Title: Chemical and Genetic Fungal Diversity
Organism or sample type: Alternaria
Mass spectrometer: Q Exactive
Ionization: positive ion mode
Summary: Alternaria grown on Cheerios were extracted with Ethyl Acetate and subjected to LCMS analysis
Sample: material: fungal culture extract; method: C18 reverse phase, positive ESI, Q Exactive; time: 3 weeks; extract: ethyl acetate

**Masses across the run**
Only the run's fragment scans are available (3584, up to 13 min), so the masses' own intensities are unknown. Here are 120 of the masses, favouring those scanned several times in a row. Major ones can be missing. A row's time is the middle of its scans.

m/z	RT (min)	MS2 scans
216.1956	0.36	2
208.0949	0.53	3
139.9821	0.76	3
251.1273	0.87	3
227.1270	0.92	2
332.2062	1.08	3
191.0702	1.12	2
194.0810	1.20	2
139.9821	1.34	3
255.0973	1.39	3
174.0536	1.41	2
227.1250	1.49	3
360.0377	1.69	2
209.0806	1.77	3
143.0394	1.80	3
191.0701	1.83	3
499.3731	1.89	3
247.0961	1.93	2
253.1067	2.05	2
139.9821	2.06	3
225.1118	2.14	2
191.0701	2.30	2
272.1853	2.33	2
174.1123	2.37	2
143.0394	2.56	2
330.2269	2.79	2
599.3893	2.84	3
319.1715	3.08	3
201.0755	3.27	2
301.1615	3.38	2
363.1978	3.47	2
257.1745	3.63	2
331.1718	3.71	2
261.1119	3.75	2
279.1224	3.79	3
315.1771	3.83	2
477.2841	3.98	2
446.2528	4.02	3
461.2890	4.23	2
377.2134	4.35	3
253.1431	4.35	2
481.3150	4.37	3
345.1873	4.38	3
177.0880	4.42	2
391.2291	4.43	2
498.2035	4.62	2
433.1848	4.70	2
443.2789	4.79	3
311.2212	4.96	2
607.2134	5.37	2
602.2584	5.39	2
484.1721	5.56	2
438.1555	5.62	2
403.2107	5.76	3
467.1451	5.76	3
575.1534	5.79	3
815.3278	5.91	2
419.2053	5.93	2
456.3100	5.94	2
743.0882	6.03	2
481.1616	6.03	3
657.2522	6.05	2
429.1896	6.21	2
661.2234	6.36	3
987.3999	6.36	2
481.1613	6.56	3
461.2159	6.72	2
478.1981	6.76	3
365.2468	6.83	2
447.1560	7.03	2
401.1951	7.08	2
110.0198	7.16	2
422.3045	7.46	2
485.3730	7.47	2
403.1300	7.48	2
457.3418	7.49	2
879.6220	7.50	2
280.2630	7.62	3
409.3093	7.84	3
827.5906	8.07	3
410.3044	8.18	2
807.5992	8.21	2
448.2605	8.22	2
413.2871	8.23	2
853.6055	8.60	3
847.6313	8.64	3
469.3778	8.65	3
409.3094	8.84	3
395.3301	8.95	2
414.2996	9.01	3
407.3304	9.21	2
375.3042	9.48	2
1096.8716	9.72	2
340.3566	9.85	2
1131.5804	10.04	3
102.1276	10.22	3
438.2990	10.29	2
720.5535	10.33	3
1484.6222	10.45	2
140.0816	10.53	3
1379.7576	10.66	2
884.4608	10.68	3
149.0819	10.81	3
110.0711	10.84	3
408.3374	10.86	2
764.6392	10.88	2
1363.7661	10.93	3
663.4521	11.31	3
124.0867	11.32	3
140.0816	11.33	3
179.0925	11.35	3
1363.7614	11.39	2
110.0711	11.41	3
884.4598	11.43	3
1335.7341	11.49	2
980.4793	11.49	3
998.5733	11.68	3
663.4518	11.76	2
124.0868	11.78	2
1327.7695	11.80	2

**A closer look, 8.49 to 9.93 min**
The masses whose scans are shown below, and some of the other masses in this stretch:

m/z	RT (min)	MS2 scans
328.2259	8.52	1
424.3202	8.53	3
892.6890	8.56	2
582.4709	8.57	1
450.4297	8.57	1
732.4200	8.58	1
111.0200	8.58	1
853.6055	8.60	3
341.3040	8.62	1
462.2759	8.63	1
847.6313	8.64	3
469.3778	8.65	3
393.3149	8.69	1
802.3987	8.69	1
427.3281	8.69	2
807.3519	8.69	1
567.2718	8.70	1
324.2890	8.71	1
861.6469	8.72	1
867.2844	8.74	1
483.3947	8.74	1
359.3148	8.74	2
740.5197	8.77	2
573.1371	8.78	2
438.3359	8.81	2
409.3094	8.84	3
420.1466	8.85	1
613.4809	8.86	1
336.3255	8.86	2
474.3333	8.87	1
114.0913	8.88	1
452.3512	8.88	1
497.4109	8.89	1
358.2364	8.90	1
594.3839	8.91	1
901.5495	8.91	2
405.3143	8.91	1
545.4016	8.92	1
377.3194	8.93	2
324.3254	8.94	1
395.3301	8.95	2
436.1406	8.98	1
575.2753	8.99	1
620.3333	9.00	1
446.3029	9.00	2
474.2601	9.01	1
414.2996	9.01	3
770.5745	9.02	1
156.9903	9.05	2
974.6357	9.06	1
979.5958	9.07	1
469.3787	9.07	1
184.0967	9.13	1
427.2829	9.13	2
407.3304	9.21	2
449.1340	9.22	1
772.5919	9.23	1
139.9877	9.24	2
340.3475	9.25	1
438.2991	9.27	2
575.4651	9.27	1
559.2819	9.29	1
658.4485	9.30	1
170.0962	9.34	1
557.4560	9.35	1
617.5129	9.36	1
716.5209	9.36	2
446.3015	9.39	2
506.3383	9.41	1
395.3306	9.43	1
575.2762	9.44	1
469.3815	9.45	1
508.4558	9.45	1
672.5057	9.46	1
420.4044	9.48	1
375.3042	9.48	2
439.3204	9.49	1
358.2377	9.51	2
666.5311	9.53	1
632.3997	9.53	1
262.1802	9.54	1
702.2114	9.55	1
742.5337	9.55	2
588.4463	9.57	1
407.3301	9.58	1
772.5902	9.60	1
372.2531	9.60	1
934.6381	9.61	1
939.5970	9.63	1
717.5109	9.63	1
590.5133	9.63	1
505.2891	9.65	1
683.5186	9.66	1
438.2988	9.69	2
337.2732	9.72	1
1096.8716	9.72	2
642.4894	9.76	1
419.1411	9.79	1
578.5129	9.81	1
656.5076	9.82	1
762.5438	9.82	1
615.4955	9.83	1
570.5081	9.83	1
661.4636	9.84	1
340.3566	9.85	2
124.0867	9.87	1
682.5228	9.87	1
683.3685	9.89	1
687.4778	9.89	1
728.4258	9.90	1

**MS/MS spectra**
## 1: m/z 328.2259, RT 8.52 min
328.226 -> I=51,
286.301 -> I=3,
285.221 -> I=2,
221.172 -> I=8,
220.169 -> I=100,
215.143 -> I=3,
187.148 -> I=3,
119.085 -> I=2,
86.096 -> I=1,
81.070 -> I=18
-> Composition C21H30NO2+; not identified further. Estimated probability 0.92.
Peaks: 328.226 precursor | 220.169 C14H22NO+ | 81.070 C6H9+
Chance of each structure for C21H29NO2 [M+H]+: CC1=CC2CC=CCC=CC(=O)C23C(=O)NC(CC(C)C)C3C1C (in silico) (0.08) | CC1=CC=CC(=O)C23C(=O)NC(CC(C)C)C2C(C)C(C)=CC3C1 (in silico) (0.04) | something else (0.88)

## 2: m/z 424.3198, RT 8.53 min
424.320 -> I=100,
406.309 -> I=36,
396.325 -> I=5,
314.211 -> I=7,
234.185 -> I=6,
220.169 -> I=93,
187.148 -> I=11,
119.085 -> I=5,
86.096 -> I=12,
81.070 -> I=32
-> Composition C28H42NO2+; not identified further. Estimated probability 0.93.
Peaks: 424.320 precursor | 406.309 C28H40NO+ (loss of H2O) | 396.325 C27H42NO+ (loss of CO) | 314.211 C20H28NO2+ | 234.185 C15H24NO+ | 220.169 C14H22NO+ | 187.148 C14H19+ | 119.085 C9H11+ | 86.096 C5H12N+ | 81.070 C6H9+

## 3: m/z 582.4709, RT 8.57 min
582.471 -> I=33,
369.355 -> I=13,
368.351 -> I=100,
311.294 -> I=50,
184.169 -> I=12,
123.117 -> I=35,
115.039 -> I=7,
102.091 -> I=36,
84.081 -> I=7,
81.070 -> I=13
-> Composition C34H64NO6+; not identified further. Estimated probability 0.93.
Peaks: 582.471 precursor | 368.351 C23H46NO2+ | 311.294 C20H39O2+ | 184.169 C11H22NO+ | 123.117 C9H15+ | 115.039 C5H7O3+ | 102.091 C5H12NO+ | 84.081 C5H10N+ | 81.070 C6H9+

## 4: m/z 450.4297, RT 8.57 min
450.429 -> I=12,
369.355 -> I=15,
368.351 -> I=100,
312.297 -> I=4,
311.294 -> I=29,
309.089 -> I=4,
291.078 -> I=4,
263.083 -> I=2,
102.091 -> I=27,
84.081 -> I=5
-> Composition C29H56NO2+; not identified further. Estimated probability 0.97.
Peaks: 450.429 precursor | 368.351 C23H46NO2+ (loss of C6H10) | 311.294 C20H39O2+ | 102.091 C5H12NO+ | 84.081 C5H10N+

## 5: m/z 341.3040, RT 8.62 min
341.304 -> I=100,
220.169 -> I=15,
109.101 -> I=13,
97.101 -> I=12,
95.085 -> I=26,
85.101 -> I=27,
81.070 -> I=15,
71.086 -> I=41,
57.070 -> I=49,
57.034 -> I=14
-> Composition C21H41O3+; not identified further. Estimated probability 1.00. Likely class: Glycerolipids.
Peaks: 341.304 precursor | 109.101 C8H13+ | 97.101 C7H13+ | 95.085 C7H11+ | 85.101 C6H13+ | 81.070 C6H9+ | 71.086 C5H11+ | 57.070 C4H9+ | 57.034 C3H5O+

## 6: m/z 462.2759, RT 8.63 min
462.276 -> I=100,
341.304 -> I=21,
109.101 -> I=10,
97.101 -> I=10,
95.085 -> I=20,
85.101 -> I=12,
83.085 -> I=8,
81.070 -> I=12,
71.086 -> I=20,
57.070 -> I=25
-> Small ions: 109.101 C8H13+, 97.101 C7H13+, 95.085 C7H11+, 85.101 C6H13+, 83.085 C6H11+, 81.070 C6H9+, 71.086 C5H11+, 57.070 C4H9+. Formula candidates: C26H41NO4P+ 0.15.

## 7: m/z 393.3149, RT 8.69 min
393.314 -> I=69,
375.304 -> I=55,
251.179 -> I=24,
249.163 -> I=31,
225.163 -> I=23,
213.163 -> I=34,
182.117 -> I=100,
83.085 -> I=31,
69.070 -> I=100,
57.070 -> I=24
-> Composition C28H41O+; not identified further. Estimated probability 0.96. Likely class: Steroids and steroid derivatives.
Peaks: 393.314 precursor | 375.304 C28H39+ (loss of H2O) | 251.179 C19H23+ | 249.163 C19H21+ | 225.163 C17H21+ | 213.163 C16H21+ | 83.085 C6H11+ | 69.070 C5H9+ | 57.070 C4H9+

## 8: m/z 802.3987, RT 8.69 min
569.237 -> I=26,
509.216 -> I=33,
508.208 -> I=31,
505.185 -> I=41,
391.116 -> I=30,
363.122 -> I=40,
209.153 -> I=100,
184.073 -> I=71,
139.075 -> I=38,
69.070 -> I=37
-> Small ions: 69.070 C5H9+.

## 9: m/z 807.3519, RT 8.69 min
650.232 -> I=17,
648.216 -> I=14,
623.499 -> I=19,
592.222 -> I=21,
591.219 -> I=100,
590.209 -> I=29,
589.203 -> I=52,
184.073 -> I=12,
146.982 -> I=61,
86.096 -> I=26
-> Small ions: 86.096 C5H12N+.

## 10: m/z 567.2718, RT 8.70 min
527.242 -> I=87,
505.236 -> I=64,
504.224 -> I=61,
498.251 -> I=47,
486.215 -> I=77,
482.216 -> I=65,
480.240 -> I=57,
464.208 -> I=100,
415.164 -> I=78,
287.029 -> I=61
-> No annotation.

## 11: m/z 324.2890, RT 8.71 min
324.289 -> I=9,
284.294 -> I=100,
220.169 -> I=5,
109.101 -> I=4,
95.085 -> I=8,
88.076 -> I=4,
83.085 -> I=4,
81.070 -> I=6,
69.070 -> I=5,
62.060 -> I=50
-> Level 3: NAE 18:2 | C20H37NO2 | [M+H]+.
Peaks: 324.289 precursor | 109.101 C8H13+ | 95.085 C7H11+ | 88.076 C4H10NO+ | 81.070 C6H9+ | 69.070 C5H9+ | 62.060 C2H8NO+

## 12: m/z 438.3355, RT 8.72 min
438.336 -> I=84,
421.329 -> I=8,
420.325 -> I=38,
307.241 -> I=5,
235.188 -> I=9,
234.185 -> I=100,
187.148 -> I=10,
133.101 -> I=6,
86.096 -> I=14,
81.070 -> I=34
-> Best ion formula, uncertain: C29H44NO2+. Estimated probability 0.81.
Peaks: 438.336 precursor | 420.325 C29H42NO+ (loss of H2O) | 307.241 C23H31+ | 234.185 C15H24NO+ | 187.148 C14H19+ | 133.101 C10H13+ | 86.096 C5H12N+ | 81.070 C6H9+

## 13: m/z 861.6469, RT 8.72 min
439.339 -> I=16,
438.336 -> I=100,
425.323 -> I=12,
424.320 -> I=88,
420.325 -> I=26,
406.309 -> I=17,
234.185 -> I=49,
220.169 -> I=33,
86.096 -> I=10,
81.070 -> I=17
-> Small ions: 86.096 C5H12N+, 81.070 C6H9+.

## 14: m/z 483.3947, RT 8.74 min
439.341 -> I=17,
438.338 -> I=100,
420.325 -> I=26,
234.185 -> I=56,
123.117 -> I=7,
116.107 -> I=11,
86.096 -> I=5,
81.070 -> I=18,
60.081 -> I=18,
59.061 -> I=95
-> Mass differences fit C2H7N to 438.338. Small ions: 123.117 C9H15+, 116.107 C6H14NO+, 86.096 C5H12N+, 81.070 C6H9+, 60.081 C3H10N+, 59.061 C2H7N2+. Formula candidates: C31H51N2O2+ 0.24.

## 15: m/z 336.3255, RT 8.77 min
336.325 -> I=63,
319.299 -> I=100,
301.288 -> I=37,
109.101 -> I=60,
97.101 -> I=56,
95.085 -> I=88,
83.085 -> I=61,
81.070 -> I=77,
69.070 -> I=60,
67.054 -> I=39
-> C22H42NO+; most likely C22H41NO as [M+H]+. No structure assigned. Estimated probability 0.93.
Peaks: 336.325 precursor | 319.299 C22H39O+ (loss of NH3) | 301.288 C22H37+ (loss of H2O + NH3) | 109.101 C8H13+ | 97.101 C7H13+ | 95.085 C7H11+ | 83.085 C6H11+ | 81.070 C6H9+ | 69.070 C5H9+ | 67.054 C5H7+

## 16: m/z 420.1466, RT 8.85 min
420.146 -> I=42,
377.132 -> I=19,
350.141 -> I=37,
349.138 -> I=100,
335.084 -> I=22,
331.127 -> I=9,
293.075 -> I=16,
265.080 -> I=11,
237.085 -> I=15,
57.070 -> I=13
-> Small ions: 57.070 C4H9+.

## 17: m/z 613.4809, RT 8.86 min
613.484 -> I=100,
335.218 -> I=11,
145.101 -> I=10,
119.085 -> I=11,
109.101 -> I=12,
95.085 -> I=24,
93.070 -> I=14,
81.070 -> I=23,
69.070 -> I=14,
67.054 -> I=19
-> C39H65O5+; most likely C39H64O5 as [M+H]+. No structure assigned. Estimated probability 0.93. Likely class: Glycerolipids.
Peaks: 613.484 precursor | 145.101 C11H13+ | 119.085 C9H11+ | 109.101 C8H13+ | 95.085 C7H11+ | 93.070 C7H9+ | 81.070 C6H9+ | 69.070 C5H9+ | 67.054 C5H7+

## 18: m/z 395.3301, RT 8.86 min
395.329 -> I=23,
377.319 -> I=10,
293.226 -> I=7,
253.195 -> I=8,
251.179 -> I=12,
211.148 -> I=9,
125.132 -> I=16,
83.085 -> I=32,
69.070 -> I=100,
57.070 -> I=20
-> Composition C28H43O+; not identified further. Estimated probability 1.00. Likely class: Steroids and steroid derivatives.
Peaks: 395.329 precursor | 377.319 C28H41+ (loss of H2O) | 293.226 C22H29+ | 253.195 C19H25+ | 251.179 C19H23+ | 211.148 C16H19+ | 125.132 C9H17+ | 83.085 C6H11+ | 69.070 C5H9+ | 57.070 C4H9+

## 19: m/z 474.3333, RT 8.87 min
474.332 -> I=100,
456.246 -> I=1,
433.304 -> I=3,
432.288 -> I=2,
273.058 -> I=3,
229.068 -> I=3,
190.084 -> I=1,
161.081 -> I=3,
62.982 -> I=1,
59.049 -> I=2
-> Composition C30H45NNaO2+; not identified further. This ion alone may not settle the call.

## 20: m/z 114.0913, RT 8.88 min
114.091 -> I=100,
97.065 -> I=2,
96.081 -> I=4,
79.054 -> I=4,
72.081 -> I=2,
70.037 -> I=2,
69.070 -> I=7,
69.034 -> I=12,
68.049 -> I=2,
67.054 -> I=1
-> Composition C6H12NO+; not identified further. Estimated probability 1.00.
Peaks: 114.091 precursor | 97.065 C6H9O+ (loss of NH3) | 96.081 C6H10N+ (loss of H2O) | 79.054 C6H7+ (loss of H2O + NH3) | 72.081 C4H10N+ (loss of C2H2O) | 69.070 C5H9+ (loss of CH3NO) | 69.034 C4H5O+ (loss of C2H7N) | 68.049 C4H6N+ (loss of C2H6O) | 67.054 C5H7+ (loss of CH5NO)

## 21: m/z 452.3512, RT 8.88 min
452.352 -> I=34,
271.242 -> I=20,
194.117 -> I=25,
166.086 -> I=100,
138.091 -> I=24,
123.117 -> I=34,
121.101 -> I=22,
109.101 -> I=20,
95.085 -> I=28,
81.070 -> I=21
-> Composition C30H46NO2+; not identified further. Estimated probability 1.00. Likely class: Prenol lipids.
Peaks: 452.352 precursor | 271.242 C20H31+ | 194.117 C11H16NO2+ | 166.086 C9H12NO2+ | 138.091 C8H12NO+ | 123.117 C9H15+ | 121.101 C9H13+ | 109.101 C8H13+ | 95.085 C7H11+ | 81.070 C6H9+

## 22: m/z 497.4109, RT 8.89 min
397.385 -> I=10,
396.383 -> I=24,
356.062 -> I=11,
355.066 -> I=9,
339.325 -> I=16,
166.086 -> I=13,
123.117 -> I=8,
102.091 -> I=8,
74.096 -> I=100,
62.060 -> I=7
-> Small ions: 123.117 C9H15+, 102.091 C5H12NO+, 74.096 C4H12N+, 62.060 C2H8NO+. Formula candidates: C32H53N2O2+ 0.09.

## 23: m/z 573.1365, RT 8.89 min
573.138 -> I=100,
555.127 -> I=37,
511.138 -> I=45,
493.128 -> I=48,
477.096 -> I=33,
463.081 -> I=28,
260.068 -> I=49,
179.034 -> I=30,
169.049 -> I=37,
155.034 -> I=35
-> Likely Xanthoquinodin A1, COC(=O)C12Oc3cc4c(c(O)c3C(O)=C1C(=O)CCC2O)C1C=CC2(C4)C(=O)c3cc(C)cc(O)c3C(O)=C2C1=O or a close isomer (C31H24O11, [M+H]+). Estimated probability 0.83.
Peaks: 573.138 precursor | 555.127 C31H23O10+ (loss of H2O) | 511.138 C30H23O8+ (loss of CH2O3) | 493.128 C30H21O7+ (loss of CH4O4) | 477.096 C29H17O7+ | 463.081 C28H15O7+ | 260.068 C14H12O5+• | 179.034 C9H7O4+ | 169.049 C8H9O4+ | 155.034 C7H7O4+
Chance of each structure for C31H24O11 [M+H]+: Xanthoquinodin A1, COC(=O)C12Oc3cc4c(c(O)c3C(O)=C1C(=O)CCC2O)C1C=CC2(C4)C(=O)c3cc(C)cc(O)c3C(O)=C2C1=O (0.32) | Xanthoquinodin B9, COC(=O)C12Oc3c(c(O)cc4c3C3C=CC5(C4)C(=O)c4cc(C)cc(O)c4C(O)=C5C3=O)C(O)=C1C(=O)CCC2O (0.05) | something else (0.63)

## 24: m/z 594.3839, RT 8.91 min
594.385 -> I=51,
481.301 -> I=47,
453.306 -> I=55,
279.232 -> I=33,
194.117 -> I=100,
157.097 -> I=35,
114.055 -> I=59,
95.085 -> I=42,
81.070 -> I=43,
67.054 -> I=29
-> C30H52N5O7+; most likely C30H51N5O7 as [M+H]+. No structure assigned. Estimated probability 0.95. Likely class: Peptidomimetics.
Peaks: 594.385 precursor | 481.301 C24H41N4O6+ | 453.306 C23H41N4O5+ | 279.232 C18H31O2+ | 194.117 C11H16NO2+ | 157.097 C7H13N2O2+ | 114.055 C5H8NO2+ | 95.085 C7H11+ | 81.070 C6H9+ | 67.054 C5H7+

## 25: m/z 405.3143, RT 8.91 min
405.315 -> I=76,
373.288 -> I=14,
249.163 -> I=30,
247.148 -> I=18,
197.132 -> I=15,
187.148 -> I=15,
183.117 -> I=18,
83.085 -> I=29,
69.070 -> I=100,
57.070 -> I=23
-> Best ion formula, uncertain: C29H41O+. This ion alone may not settle the call. Estimated probability 0.86.
Peaks: 405.315 precursor | 373.288 C28H37+ (loss of CH4O) | 249.163 C19H21+ | 247.148 C19H19+ | 197.132 C15H17+ | 187.148 C14H19+ | 183.117 C14H15+ | 83.085 C6H11+ | 69.070 C5H9+ | 57.070 C4H9+

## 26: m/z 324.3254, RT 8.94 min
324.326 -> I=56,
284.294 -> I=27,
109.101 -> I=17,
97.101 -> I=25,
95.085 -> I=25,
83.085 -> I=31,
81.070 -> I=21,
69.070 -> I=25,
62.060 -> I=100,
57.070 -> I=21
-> Composition C21H42NO+; not identified further. Estimated probability 0.99.
Peaks: 324.326 precursor | 284.294 C18H38NO+ (loss of C3H4) | 109.101 C8H13+ | 97.101 C7H13+ | 95.085 C7H11+ | 83.085 C6H11+ | 81.070 C6H9+ | 69.070 C5H9+ | 62.060 C2H8NO+ | 57.070 C4H9+

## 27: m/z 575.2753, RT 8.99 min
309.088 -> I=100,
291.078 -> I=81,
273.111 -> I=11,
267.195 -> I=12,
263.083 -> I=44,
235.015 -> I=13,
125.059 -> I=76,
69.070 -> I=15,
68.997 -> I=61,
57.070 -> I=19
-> Small ions: 125.059 C7H9O2+, 69.070 C5H9+, 57.070 C4H9+.

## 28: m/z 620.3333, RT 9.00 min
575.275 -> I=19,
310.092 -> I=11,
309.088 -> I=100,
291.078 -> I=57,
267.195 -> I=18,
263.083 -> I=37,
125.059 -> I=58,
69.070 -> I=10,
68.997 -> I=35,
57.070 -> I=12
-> Mass differences fit C2H7N to 575.275. Small ions: 125.059 C7H9O2+, 69.070 C5H9+, 57.070 C4H9+. Formula candidates: C33H51NO8P+ 0.41.

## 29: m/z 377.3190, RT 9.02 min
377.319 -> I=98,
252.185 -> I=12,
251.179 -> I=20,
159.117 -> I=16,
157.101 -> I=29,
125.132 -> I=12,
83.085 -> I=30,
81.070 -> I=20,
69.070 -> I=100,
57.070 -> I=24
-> Composition C28H41+; not identified further. Estimated probability 1.00. Likely class: Steroids and steroid derivatives.
Peaks: 377.319 precursor | 251.179 C19H23+ | 159.117 C12H15+ | 157.101 C12H13+ | 125.132 C9H17+ | 83.085 C6H11+ | 81.070 C6H9+ | 69.070 C5H9+ | 57.070 C4H9+

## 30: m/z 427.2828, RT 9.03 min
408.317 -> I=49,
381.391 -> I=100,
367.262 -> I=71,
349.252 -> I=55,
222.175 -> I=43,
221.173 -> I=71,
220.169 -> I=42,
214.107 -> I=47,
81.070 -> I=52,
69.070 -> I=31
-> Mass differences fit C2H4O2 to 367.262. Small ions: 81.070 C6H9+, 69.070 C5H9+.

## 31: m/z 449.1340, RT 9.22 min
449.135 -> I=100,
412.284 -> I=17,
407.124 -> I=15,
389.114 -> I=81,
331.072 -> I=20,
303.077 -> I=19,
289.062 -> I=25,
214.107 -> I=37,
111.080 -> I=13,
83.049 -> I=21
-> Mass differences fit C2H2O to 407.124, C2H4O2 to 389.114, C6H10O4 to 303.077. Small ions: 111.080 C7H11O+, 83.049 C5H7O+.

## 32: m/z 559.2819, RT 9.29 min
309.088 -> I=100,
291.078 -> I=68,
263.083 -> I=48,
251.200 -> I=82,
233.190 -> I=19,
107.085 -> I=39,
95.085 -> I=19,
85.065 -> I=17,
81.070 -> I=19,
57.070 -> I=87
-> Formula candidates: C31H44O7P+ 0.51. Assuming C31H44O7P+: assigned ions: 309.088 C15H18O5P+, 291.078 C15H16O4P+, 263.083 C14H16O3P+, 251.200 C16H27O2+, 233.190 C16H25O+, 107.085 C8H11+, 95.085 C7H11+, 85.065 C5H9O+, 81.070 C6H9+, 57.070 C4H9+.

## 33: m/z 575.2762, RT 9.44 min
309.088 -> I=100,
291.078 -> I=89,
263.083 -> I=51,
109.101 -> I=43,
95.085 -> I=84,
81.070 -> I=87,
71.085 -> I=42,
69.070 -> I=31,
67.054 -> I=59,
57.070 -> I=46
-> Small ions: 109.101 C8H13+, 95.085 C7H11+, 81.070 C6H9+, 71.085 C5H11+, 69.070 C5H9+, 67.054 C5H7+, 57.070 C4H9+. Formula candidates: C31H44O8P+ 0.30.

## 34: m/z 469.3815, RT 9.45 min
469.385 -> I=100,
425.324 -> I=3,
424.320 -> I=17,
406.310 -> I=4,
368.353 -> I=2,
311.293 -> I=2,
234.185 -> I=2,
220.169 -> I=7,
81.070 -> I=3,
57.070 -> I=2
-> Small ions: 81.070 C6H9+, 57.070 C4H9+.

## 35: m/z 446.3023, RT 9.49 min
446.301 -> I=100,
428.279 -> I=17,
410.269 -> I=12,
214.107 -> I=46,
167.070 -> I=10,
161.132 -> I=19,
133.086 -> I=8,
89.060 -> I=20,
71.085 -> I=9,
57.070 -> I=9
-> C28H41NNaO2+; most likely C28H41NO2 as [M+Na]+. No structure assigned. This ion alone may not settle the call. Estimated probability 0.75.
Peaks: 446.301 precursor | 167.070 C10H10NNa+• | 161.132 C12H17+ | 71.085 C5H11+ | 57.070 C4H9+

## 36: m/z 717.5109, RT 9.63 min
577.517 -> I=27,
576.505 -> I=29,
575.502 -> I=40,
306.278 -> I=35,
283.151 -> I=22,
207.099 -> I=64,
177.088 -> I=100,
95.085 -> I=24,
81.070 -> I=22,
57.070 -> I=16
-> Small ions: 95.085 C7H11+, 81.070 C6H9+, 57.070 C4H9+.

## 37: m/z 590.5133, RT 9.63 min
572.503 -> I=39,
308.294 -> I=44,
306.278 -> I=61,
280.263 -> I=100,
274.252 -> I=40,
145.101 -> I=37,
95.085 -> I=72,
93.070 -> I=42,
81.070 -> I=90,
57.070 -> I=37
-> Tentatively the lipid Cer 37:4;O3 (C37H67NO4, [M+H]+). Estimated probability 0.85.
Peaks: 572.503 C37H66NO3+ (loss of H2O) | 308.294 C20H38NO+ | 306.278 C20H36NO+ | 280.263 C18H34NO+ | 274.252 C19H32N+ | 145.101 C11H13+ | 95.085 C7H11+ | 93.070 C7H9+ | 81.070 C6H9+ | 57.070 C4H9+

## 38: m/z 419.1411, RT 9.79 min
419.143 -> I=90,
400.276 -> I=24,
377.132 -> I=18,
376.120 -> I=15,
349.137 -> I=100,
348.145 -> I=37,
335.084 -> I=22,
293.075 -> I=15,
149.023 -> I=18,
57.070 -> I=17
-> Mass differences fit C2H2O to 377.132. Small ions: 57.070 C4H9+. Formula candidates: C18H24N2NaO8+ 0.13.

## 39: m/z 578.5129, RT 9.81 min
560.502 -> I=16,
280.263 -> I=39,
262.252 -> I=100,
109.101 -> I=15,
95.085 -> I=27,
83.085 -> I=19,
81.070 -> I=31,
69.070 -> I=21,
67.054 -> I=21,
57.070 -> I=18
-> Composition C36H68NO4+; not identified further. Estimated probability 1.00.
Peaks: 560.502 C36H66NO3+ (loss of H2O) | 280.263 C18H34NO+ | 262.252 C18H32N+ | 109.101 C8H13+ | 95.085 C7H11+ | 83.085 C6H11+ | 81.070 C6H9+ | 69.070 C5H9+ | 67.054 C5H7+ | 57.070 C4H9+

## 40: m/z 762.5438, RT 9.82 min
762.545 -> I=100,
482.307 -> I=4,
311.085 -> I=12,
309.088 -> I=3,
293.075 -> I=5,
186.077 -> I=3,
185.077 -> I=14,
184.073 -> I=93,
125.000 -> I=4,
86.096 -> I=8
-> Level 3: PC O-36:7 | C44H76NO7P | [M+H]+.
Peaks: 762.545 precursor | 184.073 C5H15NO4P+ | 86.096 C5H12N+

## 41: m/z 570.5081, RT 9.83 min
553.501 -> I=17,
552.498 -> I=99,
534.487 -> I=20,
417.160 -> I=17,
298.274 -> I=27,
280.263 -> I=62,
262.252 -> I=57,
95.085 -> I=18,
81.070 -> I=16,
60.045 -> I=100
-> C34H68NO5+; most likely C34H67NO5 as [M+H]+. No structure assigned. Estimated probability 0.97.
Peaks: 552.498 C34H66NO4+ (loss of H2O) | 534.487 C34H64NO3+ (loss of 2 H2O) | 298.274 C18H36NO2+ | 280.263 C18H34NO+ | 262.252 C18H32N+ | 95.085 C7H11+ | 81.070 C6H9+ | 60.045 C2H6NO+

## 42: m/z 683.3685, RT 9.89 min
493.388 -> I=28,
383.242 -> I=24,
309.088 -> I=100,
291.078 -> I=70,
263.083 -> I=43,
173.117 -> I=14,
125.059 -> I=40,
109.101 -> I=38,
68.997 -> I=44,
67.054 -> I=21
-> Small ions: 173.117 C9H17O3+, 125.059 C7H9O2+, 109.101 C8H13+, 67.054 C5H7+. Formula candidates: C39H56O8P+ 0.25.

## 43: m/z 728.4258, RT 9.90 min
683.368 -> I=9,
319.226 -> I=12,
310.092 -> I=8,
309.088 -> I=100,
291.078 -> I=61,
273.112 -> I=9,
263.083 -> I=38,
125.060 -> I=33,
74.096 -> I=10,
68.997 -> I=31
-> Small ions: 125.060 C7H9O2+, 74.096 C4H12N+.

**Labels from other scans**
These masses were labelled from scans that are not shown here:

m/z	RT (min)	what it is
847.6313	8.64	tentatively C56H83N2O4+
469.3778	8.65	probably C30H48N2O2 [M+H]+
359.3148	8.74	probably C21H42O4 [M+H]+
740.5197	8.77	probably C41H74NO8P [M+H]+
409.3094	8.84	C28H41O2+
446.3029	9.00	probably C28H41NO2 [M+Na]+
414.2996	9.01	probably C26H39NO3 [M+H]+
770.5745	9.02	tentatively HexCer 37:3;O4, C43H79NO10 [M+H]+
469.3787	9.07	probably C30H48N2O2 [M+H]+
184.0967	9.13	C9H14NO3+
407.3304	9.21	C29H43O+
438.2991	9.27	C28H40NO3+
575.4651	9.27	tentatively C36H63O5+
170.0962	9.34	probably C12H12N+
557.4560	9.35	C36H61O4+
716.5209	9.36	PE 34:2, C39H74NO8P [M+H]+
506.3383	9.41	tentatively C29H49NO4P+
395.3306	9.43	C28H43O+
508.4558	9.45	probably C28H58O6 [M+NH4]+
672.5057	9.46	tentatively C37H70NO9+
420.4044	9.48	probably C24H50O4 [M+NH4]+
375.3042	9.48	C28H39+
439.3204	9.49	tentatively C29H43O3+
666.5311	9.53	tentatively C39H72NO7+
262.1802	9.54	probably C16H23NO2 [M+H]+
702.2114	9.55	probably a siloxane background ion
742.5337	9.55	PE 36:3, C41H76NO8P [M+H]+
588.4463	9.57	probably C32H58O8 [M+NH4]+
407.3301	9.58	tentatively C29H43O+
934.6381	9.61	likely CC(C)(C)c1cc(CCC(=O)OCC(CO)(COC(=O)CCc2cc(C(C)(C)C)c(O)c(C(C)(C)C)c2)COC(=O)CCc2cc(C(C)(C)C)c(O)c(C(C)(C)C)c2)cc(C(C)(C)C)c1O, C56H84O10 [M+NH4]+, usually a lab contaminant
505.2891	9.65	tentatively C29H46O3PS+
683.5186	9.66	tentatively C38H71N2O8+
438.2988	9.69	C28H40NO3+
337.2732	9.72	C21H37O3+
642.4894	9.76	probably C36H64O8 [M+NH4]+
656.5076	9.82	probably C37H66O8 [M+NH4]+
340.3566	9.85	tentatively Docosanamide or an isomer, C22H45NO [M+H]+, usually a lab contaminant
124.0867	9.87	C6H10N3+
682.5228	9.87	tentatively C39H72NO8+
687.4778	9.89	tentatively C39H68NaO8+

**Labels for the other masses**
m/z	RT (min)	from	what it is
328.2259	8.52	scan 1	C21H30NO2+
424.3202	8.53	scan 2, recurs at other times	C28H42NO2+ (perhaps background, or a peak's tail)
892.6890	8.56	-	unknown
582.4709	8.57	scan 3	C34H64NO6+
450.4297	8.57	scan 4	C29H56NO2+
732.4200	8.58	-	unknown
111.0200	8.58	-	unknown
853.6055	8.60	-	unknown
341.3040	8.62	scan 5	C21H41O3+
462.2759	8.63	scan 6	unknown
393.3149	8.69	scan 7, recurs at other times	C28H41O+ (perhaps background, or a peak's tail)
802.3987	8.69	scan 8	unknown
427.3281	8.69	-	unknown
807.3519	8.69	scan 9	unknown
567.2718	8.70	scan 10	unknown
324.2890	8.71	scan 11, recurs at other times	NAE 18:2, C20H37NO2 [M+H]+ (perhaps background, or a peak's tail)
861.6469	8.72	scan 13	unknown
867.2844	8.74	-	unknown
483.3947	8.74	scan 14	unknown
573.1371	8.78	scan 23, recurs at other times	likely Xanthoquinodin A1 or an isomer, C31H24O11 [M+H]+ (perhaps background, or a peak's tail)
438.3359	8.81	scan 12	tentatively C29H44NO2+
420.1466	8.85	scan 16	unknown
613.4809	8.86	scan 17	probably C39H64O5 [M+H]+
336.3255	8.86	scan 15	probably C22H41NO [M+H]+
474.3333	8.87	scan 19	probably C30H45NNaO2+
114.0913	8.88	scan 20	C6H12NO+
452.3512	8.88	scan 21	C30H46NO2+
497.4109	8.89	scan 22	unknown
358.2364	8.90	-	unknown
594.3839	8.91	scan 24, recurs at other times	probably C30H51N5O7 [M+H]+ (perhaps background, or a peak's tail)
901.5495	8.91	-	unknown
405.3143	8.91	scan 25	tentatively C29H41O+
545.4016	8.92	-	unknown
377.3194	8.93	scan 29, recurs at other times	C28H41+ (perhaps background, or a peak's tail)
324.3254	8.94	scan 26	C21H42NO+
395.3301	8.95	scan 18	C28H43O+
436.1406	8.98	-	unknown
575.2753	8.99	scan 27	unknown
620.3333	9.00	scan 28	unknown
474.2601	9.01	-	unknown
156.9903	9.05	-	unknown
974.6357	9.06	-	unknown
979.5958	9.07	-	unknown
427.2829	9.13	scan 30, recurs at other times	unknown (perhaps background, or a peak's tail)
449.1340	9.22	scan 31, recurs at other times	unknown (perhaps background, or a peak's tail)
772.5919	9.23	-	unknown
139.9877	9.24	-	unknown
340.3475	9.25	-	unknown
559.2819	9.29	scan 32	unknown
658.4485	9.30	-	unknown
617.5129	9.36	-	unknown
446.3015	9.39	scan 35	probably C28H41NO2 [M+Na]+
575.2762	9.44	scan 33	unknown
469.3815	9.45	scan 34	unknown
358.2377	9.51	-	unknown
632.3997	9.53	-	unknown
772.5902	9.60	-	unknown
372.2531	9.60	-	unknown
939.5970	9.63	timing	probably [M+Na]+ of the molecule that gives 934.6381 (C56H84O10), usually a lab contaminant
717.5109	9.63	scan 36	unknown
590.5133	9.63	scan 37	tentatively Cer 37:4;O3, C37H67NO4 [M+H]+
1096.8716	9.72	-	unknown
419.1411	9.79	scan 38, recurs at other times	unknown (perhaps background, or a peak's tail)
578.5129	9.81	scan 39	C36H68NO4+
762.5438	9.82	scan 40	PC O-36:7, C44H76NO7P [M+H]+
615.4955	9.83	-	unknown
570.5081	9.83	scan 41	probably C34H67NO5 [M+H]+
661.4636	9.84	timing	probably [M+Na]+ of the molecule that gives 656.5076 (C37H66O8)
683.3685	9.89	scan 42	unknown
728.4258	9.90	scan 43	unknown

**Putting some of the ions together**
- At 9.61 min, 2 masses probably come from one molecule, likely CC(C)(C)c1cc(CCC(=O)OCC(CO)(COC(=O)CCc2cc(C(C)(C)C)c(O)c(C(C)(C)C)c2)COC(=O)CCc2cc(C(C)(C)C)c(O)c(C(C)(C)C)c2)cc(C(C)(C)C)c1O (C56H84O10), usually a lab contaminant: 934.6381 [M+NH4]+ and 939.5970 [M+Na]+.
- At 9.82 min, 2 masses probably come from one molecule, C37H66O8: 656.5076 [M+NH4]+ and 661.4636 [M+Na]+.